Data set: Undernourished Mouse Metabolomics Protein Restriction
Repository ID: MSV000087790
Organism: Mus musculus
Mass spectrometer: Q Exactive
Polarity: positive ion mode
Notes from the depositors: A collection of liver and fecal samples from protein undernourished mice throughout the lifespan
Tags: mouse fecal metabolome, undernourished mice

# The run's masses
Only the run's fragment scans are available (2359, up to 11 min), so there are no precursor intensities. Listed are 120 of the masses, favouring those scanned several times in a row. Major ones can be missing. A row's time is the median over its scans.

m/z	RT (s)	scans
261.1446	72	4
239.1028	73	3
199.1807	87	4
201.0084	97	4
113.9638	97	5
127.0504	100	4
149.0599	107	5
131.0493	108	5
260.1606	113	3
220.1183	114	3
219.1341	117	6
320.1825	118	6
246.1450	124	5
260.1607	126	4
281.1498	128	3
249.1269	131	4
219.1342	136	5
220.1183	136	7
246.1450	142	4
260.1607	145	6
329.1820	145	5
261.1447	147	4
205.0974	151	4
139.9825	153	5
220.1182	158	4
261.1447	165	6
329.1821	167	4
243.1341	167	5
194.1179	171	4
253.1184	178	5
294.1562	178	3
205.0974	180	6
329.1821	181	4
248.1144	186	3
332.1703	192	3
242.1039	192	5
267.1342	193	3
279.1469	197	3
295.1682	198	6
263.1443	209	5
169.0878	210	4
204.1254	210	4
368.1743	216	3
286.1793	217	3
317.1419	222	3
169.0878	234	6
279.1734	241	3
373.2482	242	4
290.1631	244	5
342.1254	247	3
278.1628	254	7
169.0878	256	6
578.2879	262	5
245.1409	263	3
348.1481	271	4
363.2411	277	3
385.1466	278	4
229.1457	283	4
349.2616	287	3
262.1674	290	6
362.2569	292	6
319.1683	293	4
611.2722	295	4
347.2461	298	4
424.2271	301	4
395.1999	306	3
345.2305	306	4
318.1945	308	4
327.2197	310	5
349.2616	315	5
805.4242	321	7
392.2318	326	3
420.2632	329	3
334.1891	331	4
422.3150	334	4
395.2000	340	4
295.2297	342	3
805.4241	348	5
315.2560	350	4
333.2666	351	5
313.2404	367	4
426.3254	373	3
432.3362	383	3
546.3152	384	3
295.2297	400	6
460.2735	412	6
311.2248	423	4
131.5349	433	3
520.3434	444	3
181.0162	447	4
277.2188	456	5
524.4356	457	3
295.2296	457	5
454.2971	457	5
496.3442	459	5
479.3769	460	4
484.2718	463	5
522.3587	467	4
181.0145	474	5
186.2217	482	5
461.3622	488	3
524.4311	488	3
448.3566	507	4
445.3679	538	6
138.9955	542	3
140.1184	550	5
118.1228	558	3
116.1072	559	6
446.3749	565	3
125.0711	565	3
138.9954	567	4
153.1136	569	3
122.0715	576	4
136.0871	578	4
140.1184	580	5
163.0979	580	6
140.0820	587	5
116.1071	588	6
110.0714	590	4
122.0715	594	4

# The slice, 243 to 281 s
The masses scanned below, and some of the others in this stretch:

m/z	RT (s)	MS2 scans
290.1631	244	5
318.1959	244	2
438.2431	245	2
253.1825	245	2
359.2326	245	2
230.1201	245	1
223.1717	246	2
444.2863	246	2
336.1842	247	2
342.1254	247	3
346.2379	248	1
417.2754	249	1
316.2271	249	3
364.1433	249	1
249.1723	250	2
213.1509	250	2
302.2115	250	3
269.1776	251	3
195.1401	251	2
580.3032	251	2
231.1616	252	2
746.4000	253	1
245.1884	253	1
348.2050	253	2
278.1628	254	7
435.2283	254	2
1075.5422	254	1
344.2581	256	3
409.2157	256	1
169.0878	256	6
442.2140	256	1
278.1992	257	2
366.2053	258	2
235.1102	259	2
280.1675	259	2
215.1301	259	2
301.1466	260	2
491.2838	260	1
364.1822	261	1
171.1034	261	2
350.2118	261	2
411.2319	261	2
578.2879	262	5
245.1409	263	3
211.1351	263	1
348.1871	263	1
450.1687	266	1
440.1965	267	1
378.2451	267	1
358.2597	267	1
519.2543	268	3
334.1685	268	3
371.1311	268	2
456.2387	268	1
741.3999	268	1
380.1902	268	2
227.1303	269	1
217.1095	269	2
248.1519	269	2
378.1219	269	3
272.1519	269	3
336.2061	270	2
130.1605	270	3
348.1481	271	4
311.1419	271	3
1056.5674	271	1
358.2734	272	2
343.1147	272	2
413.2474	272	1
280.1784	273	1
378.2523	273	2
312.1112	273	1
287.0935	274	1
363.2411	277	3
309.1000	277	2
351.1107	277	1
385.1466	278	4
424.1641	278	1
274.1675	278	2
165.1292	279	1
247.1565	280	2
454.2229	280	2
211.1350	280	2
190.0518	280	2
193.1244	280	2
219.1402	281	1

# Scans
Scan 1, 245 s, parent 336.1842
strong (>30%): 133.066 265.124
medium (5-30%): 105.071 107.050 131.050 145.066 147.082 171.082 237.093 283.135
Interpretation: Assigned ions: 265.124 C18H17O2+, 145.066 C10H9O+, 133.066 C9H9O+. Ion C18H26NO5+, likely [M+NH4]+ of C18H22O5; structure open. (p = 0.98)

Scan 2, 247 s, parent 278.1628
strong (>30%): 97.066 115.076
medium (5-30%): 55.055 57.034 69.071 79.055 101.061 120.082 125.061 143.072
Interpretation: Ion C12H24NO6+, likely [M+NH4]+ of C12H20O6; structure open. (p = 0.91)

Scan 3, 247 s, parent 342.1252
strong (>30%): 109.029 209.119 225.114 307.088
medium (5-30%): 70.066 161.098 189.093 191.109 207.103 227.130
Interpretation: Fragments: 307.088 C12H19O7S+, 161.098 C11H13O+, 109.029 C6H5O2+. Best ion formula, uncertain: C12H24NO8S+. (p = 0.59)

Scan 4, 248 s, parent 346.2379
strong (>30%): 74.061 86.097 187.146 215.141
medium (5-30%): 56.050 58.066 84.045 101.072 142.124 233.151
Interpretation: Fragment formulas: 187.146 C9H19N2O2+, 86.097 C5H12N+. Ion C16H32N3O5+, likely [M+H]+ of C16H31N3O5; structure open. (p = 1.00). Likely class: Polypeptides.
Ranked candidates for C16H31N3O5 [M+H]+:
  Thr-Ile-Ile, CCC(C)C(NC(=O)C(NC(=O)C(N)C(C)O)C(C)CC)C(=O)O: 0.13
  Thr-Ile-Leu, CCC(C)C(NC(=O)C(N)C(C)O)C(=O)NC(CC(C)C)C(=O)O: 0.07
  Thr-Leu-Ile, CCC(C)C(NC(=O)C(CC(C)C)NC(=O)C(N)C(C)O)C(=O)O: 0.05
  not listed: 0.75

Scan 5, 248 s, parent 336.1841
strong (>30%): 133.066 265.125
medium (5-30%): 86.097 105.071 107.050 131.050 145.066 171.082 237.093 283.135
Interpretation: Composition C18H26NO5+; not identified further. A better scan would help confirm this. (p = 0.98)

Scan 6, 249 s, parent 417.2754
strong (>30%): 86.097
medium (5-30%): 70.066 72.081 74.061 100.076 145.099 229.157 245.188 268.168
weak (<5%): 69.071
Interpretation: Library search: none. No confident formula. By mass alone: 86.097 C5H12N+, 74.061 C3H8NO+, 72.081 C4H10N+, 70.066 C4H8N+.

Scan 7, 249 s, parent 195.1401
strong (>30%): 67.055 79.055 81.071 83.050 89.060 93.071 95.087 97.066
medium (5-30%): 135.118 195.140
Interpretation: Fragment formulas: 97.066 C6H9O+, 95.087 C7H11+, 93.071 C7H9+, 83.050 C5H7O+, 81.071 C6H9+, 67.055 C5H7+. Composition C12H19O2+; not identified further. (p = 1.00)

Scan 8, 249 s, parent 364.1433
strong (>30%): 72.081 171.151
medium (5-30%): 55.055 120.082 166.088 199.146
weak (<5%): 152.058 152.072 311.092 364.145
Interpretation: Ion C15H26NO7S+, likely [M+H]+ of C15H25NO7S; structure open. A better scan would help confirm this. (p = 0.79).
Ranked candidates for C15H25NO7S [M+H]+:
  NC(CSC(CC(=O)CCCCCCCC(=O)O)C(=O)O)C(=O)O (in silico): 0.12
  not listed: 0.88

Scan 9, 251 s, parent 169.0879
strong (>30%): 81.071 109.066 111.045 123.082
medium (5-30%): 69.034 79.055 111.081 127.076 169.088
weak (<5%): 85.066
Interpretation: Composition C9H13O3+; not identified further. A better scan would help confirm this. (p = 0.98)

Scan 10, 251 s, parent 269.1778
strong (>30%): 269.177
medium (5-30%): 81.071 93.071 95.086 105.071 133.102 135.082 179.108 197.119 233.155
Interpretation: Assigned ions: 197.119 C11H17O3+, 135.082 C9H11O+. Ion C15H25O4+, likely [M+H]+ of C15H24O4; structure open. (p = 0.84)

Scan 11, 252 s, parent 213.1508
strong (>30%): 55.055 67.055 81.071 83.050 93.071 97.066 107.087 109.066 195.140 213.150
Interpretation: Fragment formulas: 195.140 C12H19O2+, 97.066 C6H9O+, 81.071 C6H9+. Composition C12H21O3+; not identified further. (p = 0.91)

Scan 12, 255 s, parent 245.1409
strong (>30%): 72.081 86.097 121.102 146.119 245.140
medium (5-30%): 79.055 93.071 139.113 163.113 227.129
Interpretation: Fragments: 227.129 C13H15N4+, 121.102 C9H13+, 86.097 C5H12N+, 72.081 C4H10N+. Formula only (level 4): ion C13H17N4O+; adduct uncertain.

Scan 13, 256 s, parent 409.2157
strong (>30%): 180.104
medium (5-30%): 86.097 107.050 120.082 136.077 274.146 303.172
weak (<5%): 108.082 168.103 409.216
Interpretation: Fragments: 180.104 C10H14NO2+, 136.077 C8H10NO+, 120.082 C8H10N+, 107.050 C7H7O+. Ion C24H29N2O4+, likely [M+H]+ of C24H28N2O4; structure open. (p = 0.93)

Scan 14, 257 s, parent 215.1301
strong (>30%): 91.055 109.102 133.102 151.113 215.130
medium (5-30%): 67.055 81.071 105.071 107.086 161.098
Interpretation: Peaks explained: 151.113 C10H15O+, 133.102 C10H13+, 109.102 C8H13+. Composition C11H19O4+; not identified further. (p = 1.00)

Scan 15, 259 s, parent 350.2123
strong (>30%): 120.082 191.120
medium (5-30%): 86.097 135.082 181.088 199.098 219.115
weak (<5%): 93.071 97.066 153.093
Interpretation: Assigned ions: 219.115 C12H15N2O2+, 199.098 C10H15O4+, 191.120 C11H15N2O+, 181.088 C10H13O3+, 120.082 C8H10N+, 86.097 C5H12N+. Ion C18H28N3O4+, likely [M+H]+ of C18H27N3O4; structure open. (p = 0.96).
Ranked candidates for C18H27N3O4 [M+H]+:
  Ala-Phe-Leu, CC(C)CC(NC(=O)C(Cc1ccccc1)NC(=O)C(C)N)C(=O)O: 0.08
  Ala-Phe-Ile, CCC(C)C(NC(=O)C(Cc1ccccc1)NC(=O)C(C)N)C(=O)O: 0.04
  not listed: 0.88

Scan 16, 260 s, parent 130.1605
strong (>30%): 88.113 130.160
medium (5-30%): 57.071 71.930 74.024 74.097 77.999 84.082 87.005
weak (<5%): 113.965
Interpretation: Fragment formulas: 88.113 C5H14N+, 74.097 C4H12N+, 57.071 C4H9+. Composition C8H20N+; not identified further. (p = 1.00) Likely class: Organonitrogen compounds.

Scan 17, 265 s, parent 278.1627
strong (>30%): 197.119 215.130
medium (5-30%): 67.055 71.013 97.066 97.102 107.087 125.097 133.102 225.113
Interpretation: Fragment formulas: 225.113 C12H17O4+, 215.130 C11H19O4+, 197.119 C11H17O3+, 125.097 C8H13O+, 97.066 C6H9O+, 71.013 C3H3O2+. Ion C12H24NO6+, likely [M+NH4]+ of C12H20O6; structure open. (p = 0.97).
Ranked candidates for C12H20O6 [M+NH4]+:
  O=C(O)CCCCCCCC(=O)CC(O)C(=O)O (in silico): 0.13
  8-[(2S,4S)-2,4-dihydroxy-3-oxooxolan-2-yl]octanoic acid, O=C(O)CCCCCCCC1(O)OCC(O)C1=O: 0.09
  not listed: 0.78

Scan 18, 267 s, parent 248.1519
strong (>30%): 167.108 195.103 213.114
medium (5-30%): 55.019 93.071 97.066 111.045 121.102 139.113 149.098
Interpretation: Peaks explained: 213.114 C11H17O4+, 195.103 C11H15O3+, 167.108 C10H15O2+, 149.098 C10H13O+, 139.113 C9H15O+, 111.045 C6H7O2+. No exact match. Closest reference: 4-Oxododecanedioic acid, O=C(O)CCCCCCCC(=O)CCC(=O)O ([M+NH4]+ 262.1649), shifted by -14.0157 (-CH2). (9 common, 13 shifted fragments) So [M+NH4]+ of C11H18O5. Most simply one CH2 fewer (demethylated form or lower homolog), position undetermined. Treat the relationship as a lead only.

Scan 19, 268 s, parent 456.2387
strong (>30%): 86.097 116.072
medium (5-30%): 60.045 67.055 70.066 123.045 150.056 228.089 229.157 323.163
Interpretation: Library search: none. Formula candidates: C19H39NO9P+ 0.14; C26H34NO6+ 0.10. By mass alone: 116.072 C5H10NO2+, 86.097 C5H12N+, 70.066 C4H8N+, 60.045 C2H6NO+.

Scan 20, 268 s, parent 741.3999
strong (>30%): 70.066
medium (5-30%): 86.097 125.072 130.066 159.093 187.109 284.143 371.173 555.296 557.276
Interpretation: Ion C36H53N8O9+, likely [M+H]+ of C36H52N8O9; structure open. (p = 0.97) Likely class: Polypeptides.

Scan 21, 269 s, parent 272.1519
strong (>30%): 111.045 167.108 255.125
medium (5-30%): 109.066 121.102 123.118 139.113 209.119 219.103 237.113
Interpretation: Fragments: 167.108 C10H15O2+, 111.045 C6H7O2+. Ion C13H22NO5+, likely [M+NH4]+ of C13H18O5; structure open. (p = 0.98)

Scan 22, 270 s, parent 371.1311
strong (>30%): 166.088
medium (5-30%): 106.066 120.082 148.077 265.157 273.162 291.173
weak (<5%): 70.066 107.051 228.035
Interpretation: Best ion formula, uncertain: C16H23N2O6S+. This ion alone may not settle the call. (p = 0.53)

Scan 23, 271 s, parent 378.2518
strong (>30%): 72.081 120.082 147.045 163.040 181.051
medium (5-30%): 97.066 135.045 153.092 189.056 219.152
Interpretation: Assigned product ions: 189.056 C11H9O3+, 181.051 C9H9O4+, 163.040 C9H7O3+, 153.092 C9H13O2+, 147.045 C9H7O2+, 97.066 C6H9O+. Composition C18H36NO7+; not identified further. (p = 0.96)

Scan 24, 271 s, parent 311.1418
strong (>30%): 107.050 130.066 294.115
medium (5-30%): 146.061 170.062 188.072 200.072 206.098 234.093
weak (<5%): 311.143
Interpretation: Assigned product ions: 294.115 C18H16NO3+, 130.066 C9H8N+. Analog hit: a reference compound | O=C(O)C(Cc1c[nH]c2ccccc12)NCc1ccco1 | [M+H]+ | delta +26.0157 | +C2H2. (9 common, 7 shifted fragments) So [M+H]+ of C18H18N2O3. Probably C2H2 more (two carbons and a double bond); the site is not known. Treat the relationship as a lead only.

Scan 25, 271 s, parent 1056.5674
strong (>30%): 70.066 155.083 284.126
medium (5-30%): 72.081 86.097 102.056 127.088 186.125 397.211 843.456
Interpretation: Peaks explained: 155.083 C7H11N2O2+, 127.088 C6H11N2O+, 70.066 C4H8N+. Best ion formula, uncertain: C46H78N11O17+. (p = 0.60)

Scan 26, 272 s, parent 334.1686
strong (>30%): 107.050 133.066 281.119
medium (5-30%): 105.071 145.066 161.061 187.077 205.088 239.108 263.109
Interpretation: Assigned ions: 281.119 C18H17O3+, 133.066 C9H9O+. Ion C18H24NO5+, likely [M+NH4]+ of C18H20O5; structure open. (p = 0.98)

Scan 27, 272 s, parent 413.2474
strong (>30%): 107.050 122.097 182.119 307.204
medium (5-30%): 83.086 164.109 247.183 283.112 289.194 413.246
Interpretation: Best ion formula, uncertain: C24H33N2O4+. A better scan would help confirm this. (p = 0.85)

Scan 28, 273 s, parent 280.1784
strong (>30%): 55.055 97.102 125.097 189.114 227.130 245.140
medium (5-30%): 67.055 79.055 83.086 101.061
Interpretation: Ion C12H26NO6+, likely [M+NH4]+ of C12H22O6; structure open. A better scan would help confirm this. (p = 0.90)

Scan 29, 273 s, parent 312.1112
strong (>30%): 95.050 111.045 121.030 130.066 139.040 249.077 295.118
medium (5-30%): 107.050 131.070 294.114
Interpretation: Composition C14H18NO7+; not identified further. A better scan would help confirm this. (p = 0.95)

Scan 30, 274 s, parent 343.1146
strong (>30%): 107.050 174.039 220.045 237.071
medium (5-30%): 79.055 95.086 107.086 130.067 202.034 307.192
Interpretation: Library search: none. Formula candidates: C12H20N2NaO8+ 0.08.

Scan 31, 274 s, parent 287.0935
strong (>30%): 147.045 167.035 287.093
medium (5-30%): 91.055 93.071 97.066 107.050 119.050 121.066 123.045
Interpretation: Peaks explained: 167.035 C8H7O4+, 147.045 C9H7O2+. [M+H]+ of C16H14O5; best candidate, uncertain: Sakuranetin, COc1cc(O)c2c(c1)OC(c1ccc(O)cc1)CC2=O. (p = 0.66).
Ranked candidates for C16H14O5 [M+H]+:
  Sakuranetin, COc1cc(O)c2c(c1)OC(c1ccc(O)cc1)CC2=O: 0.66
  Poriol, Cc1c(O)cc2c(c1O)C(=O)CC(c1ccc(O)cc1)O2: 0.09
  COc1cc(O)cc2c1C(=O)CC(c1ccc(O)cc1)O2: 0.05
  Helichrysetin, COc1cc(O)cc(O)c1C(=O)C=Cc1ccc(O)cc1: 0.04
  5,7,4'-trihydroxy-8-methylflavanone, Cc1c(O)cc(O)c2c1OC(c1ccc(O)cc1)CC2=O: 0.04
  not listed: 0.12

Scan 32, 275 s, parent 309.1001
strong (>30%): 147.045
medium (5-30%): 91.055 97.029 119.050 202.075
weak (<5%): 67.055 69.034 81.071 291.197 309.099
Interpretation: Composition C15H17O7+; not identified further. (p = 0.96)

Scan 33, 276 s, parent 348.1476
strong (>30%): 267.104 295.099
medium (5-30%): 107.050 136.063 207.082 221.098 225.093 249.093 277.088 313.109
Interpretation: Assigned product ions: 313.109 C18H17O5+, 295.099 C18H15O4+, 267.104 C17H15O3+, 249.093 C17H13O2+, 225.093 C15H13O2+, 221.098 C16H13O+. Ion C18H22NO6+, likely [M+NH4]+ of C18H18O6; structure open. (p = 0.99).
Ranked candidates for C18H18O6 [M+NH4]+:
  O=C(O)CCc1ccc(O)c(-c2cc(CCC(=O)O)ccc2O)c1: 0.09
  2,2-bis(3-hydroxyphenyl)hexanedioic acid, O=C(O)CCCC(C(=O)O)(c1cccc(O)c1)c1cccc(O)c1: 0.04
  O=C(O)CCc1cccc(O)c1-c1c(O)cccc1CCC(=O)O (in silico): 0.03
  not listed: 0.84

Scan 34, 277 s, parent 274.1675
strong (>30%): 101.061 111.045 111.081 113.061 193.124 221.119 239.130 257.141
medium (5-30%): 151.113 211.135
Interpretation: Peaks explained: 239.130 C13H19O4+, 113.061 C6H9O2+, 111.081 C7H11O+. Ion C13H24NO5+, likely [M+NH4]+ of C13H20O5; structure open. (p = 0.99).
Ranked candidates for C13H20O5 [M+NH4]+:
  CC1CC(C)(C2OC(=O)C(C)C(O)C2C)OC1=O: 0.37
  CC(=O)C1(C)CC2(O)CC(C)(C(C)=O)OC2(C)O1: 0.08
  not listed: 0.55

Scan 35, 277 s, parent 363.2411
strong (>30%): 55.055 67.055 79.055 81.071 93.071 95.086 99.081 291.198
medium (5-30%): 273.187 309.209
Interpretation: Ion C18H35O7+, likely [M+H]+ of C18H34O7; structure open. A better scan would help confirm this. (p = 0.90)

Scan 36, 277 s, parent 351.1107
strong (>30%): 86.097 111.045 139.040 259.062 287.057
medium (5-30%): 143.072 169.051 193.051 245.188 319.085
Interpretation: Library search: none. Formula candidates: C18H15N4O4+ 0.15. Precursor loses CH4O to 319.085. By mass alone: 86.097 C5H12N+.

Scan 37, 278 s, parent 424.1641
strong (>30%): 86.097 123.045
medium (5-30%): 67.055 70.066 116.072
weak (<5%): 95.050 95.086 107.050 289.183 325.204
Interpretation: Fragment formulas: 123.045 C7H7O2+, 95.050 C6H7O+, 67.055 C5H7+. Best ion formula, uncertain: C20H26NO9+. (p = 0.60)

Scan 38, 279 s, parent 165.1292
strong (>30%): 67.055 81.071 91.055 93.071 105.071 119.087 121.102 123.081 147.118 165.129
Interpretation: Fragments: 147.118 C11H15+, 121.102 C9H13+. Composition C11H17O+; not identified further. (p = 0.92)

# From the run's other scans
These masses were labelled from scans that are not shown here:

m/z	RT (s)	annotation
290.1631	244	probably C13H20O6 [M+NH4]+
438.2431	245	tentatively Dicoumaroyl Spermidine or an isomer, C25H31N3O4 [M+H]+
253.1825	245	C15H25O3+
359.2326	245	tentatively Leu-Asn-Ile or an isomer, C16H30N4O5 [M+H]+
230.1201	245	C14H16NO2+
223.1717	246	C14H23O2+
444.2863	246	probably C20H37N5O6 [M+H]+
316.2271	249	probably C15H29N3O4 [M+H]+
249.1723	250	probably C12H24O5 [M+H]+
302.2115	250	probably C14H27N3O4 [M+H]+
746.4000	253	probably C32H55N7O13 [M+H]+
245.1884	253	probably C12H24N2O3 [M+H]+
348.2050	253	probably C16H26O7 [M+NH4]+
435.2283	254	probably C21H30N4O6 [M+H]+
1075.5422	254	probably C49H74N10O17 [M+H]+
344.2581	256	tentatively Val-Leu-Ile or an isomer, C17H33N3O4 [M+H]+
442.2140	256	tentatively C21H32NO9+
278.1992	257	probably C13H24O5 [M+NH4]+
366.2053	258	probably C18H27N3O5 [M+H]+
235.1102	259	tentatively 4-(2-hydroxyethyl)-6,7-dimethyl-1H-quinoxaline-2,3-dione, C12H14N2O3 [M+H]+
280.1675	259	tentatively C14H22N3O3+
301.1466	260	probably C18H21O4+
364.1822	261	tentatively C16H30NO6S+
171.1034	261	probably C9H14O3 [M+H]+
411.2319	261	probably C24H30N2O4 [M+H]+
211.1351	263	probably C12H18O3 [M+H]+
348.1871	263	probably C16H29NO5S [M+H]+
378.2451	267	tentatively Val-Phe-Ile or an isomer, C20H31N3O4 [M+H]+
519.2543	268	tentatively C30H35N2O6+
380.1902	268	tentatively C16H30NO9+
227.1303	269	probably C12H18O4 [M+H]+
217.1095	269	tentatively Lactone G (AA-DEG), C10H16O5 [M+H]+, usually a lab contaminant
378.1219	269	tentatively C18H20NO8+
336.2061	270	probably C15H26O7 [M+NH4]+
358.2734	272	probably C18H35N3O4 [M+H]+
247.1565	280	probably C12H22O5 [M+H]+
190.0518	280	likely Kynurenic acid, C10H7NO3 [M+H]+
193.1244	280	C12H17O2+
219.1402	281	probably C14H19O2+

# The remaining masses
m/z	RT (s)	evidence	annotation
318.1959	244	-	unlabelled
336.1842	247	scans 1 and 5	probably C18H22O5 [M+NH4]+
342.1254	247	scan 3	tentatively C12H24NO8S+
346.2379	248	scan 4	probably C16H31N3O5 [M+H]+
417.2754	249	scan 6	unlabelled
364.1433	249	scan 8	probably C15H25NO7S [M+H]+
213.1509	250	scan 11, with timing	probably [M+H-2H2O]+ of the molecule that gives 249.1723 (C12H24O5)
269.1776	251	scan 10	probably C15H24O4 [M+H]+
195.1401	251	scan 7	C12H19O2+
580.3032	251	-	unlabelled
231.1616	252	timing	probably [M+H-H2O]+ of the molecule that gives 249.1723 (C12H24O5)
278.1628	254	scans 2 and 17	probably C12H20O6 [M+NH4]+
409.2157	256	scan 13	probably C24H28N2O4 [M+H]+
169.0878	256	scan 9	probably C9H13O3+
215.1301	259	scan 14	C11H19O4+
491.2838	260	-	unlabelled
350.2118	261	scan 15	probably C18H27N3O4 [M+H]+
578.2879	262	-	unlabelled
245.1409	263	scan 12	C13H17N4O+
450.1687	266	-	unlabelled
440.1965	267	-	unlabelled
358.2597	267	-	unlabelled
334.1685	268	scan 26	probably C18H20O5 [M+NH4]+
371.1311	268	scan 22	tentatively C16H23N2O6S+
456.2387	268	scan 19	unlabelled
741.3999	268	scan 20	probably C36H52N8O9 [M+H]+
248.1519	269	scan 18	probably C11H18O5 [M+NH4]+
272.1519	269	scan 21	probably C13H18O5 [M+NH4]+
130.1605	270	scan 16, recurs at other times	C8H20N+ (perhaps background, or a peak's tail)
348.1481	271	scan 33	probably C18H18O6 [M+NH4]+
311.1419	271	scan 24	probably C18H18N2O3 [M+H]+
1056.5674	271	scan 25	tentatively C46H78N11O17+
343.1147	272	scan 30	unlabelled
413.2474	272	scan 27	tentatively C24H33N2O4+
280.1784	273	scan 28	probably C12H22O6 [M+NH4]+
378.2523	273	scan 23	C18H36NO7+
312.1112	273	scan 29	probably C14H18NO7+
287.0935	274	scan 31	tentatively Sakuranetin, C16H14O5 [M+H]+
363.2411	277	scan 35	probably C18H34O7 [M+H]+
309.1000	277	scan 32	C15H17O7+
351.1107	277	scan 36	unlabelled
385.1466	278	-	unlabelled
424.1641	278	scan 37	tentatively C20H26NO9+
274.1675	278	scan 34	probably C13H20O5 [M+NH4]+
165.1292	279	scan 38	C11H17O+
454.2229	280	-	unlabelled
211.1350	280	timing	probably [M+H-2H2O]+ of the molecule that gives 247.1565 (C12H22O5)

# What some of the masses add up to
- At 250 s, 3 masses probably come from one molecule, C12H24O5: 249.1723 [M+H]+, 231.1616 [M+H-H2O]+ and 213.1509 [M+H-2H2O]+.
- At 280 s, 2 masses probably come from one molecule, C12H22O5: 247.1565 [M+H]+ and 211.1350 [M+H-2H2O]+.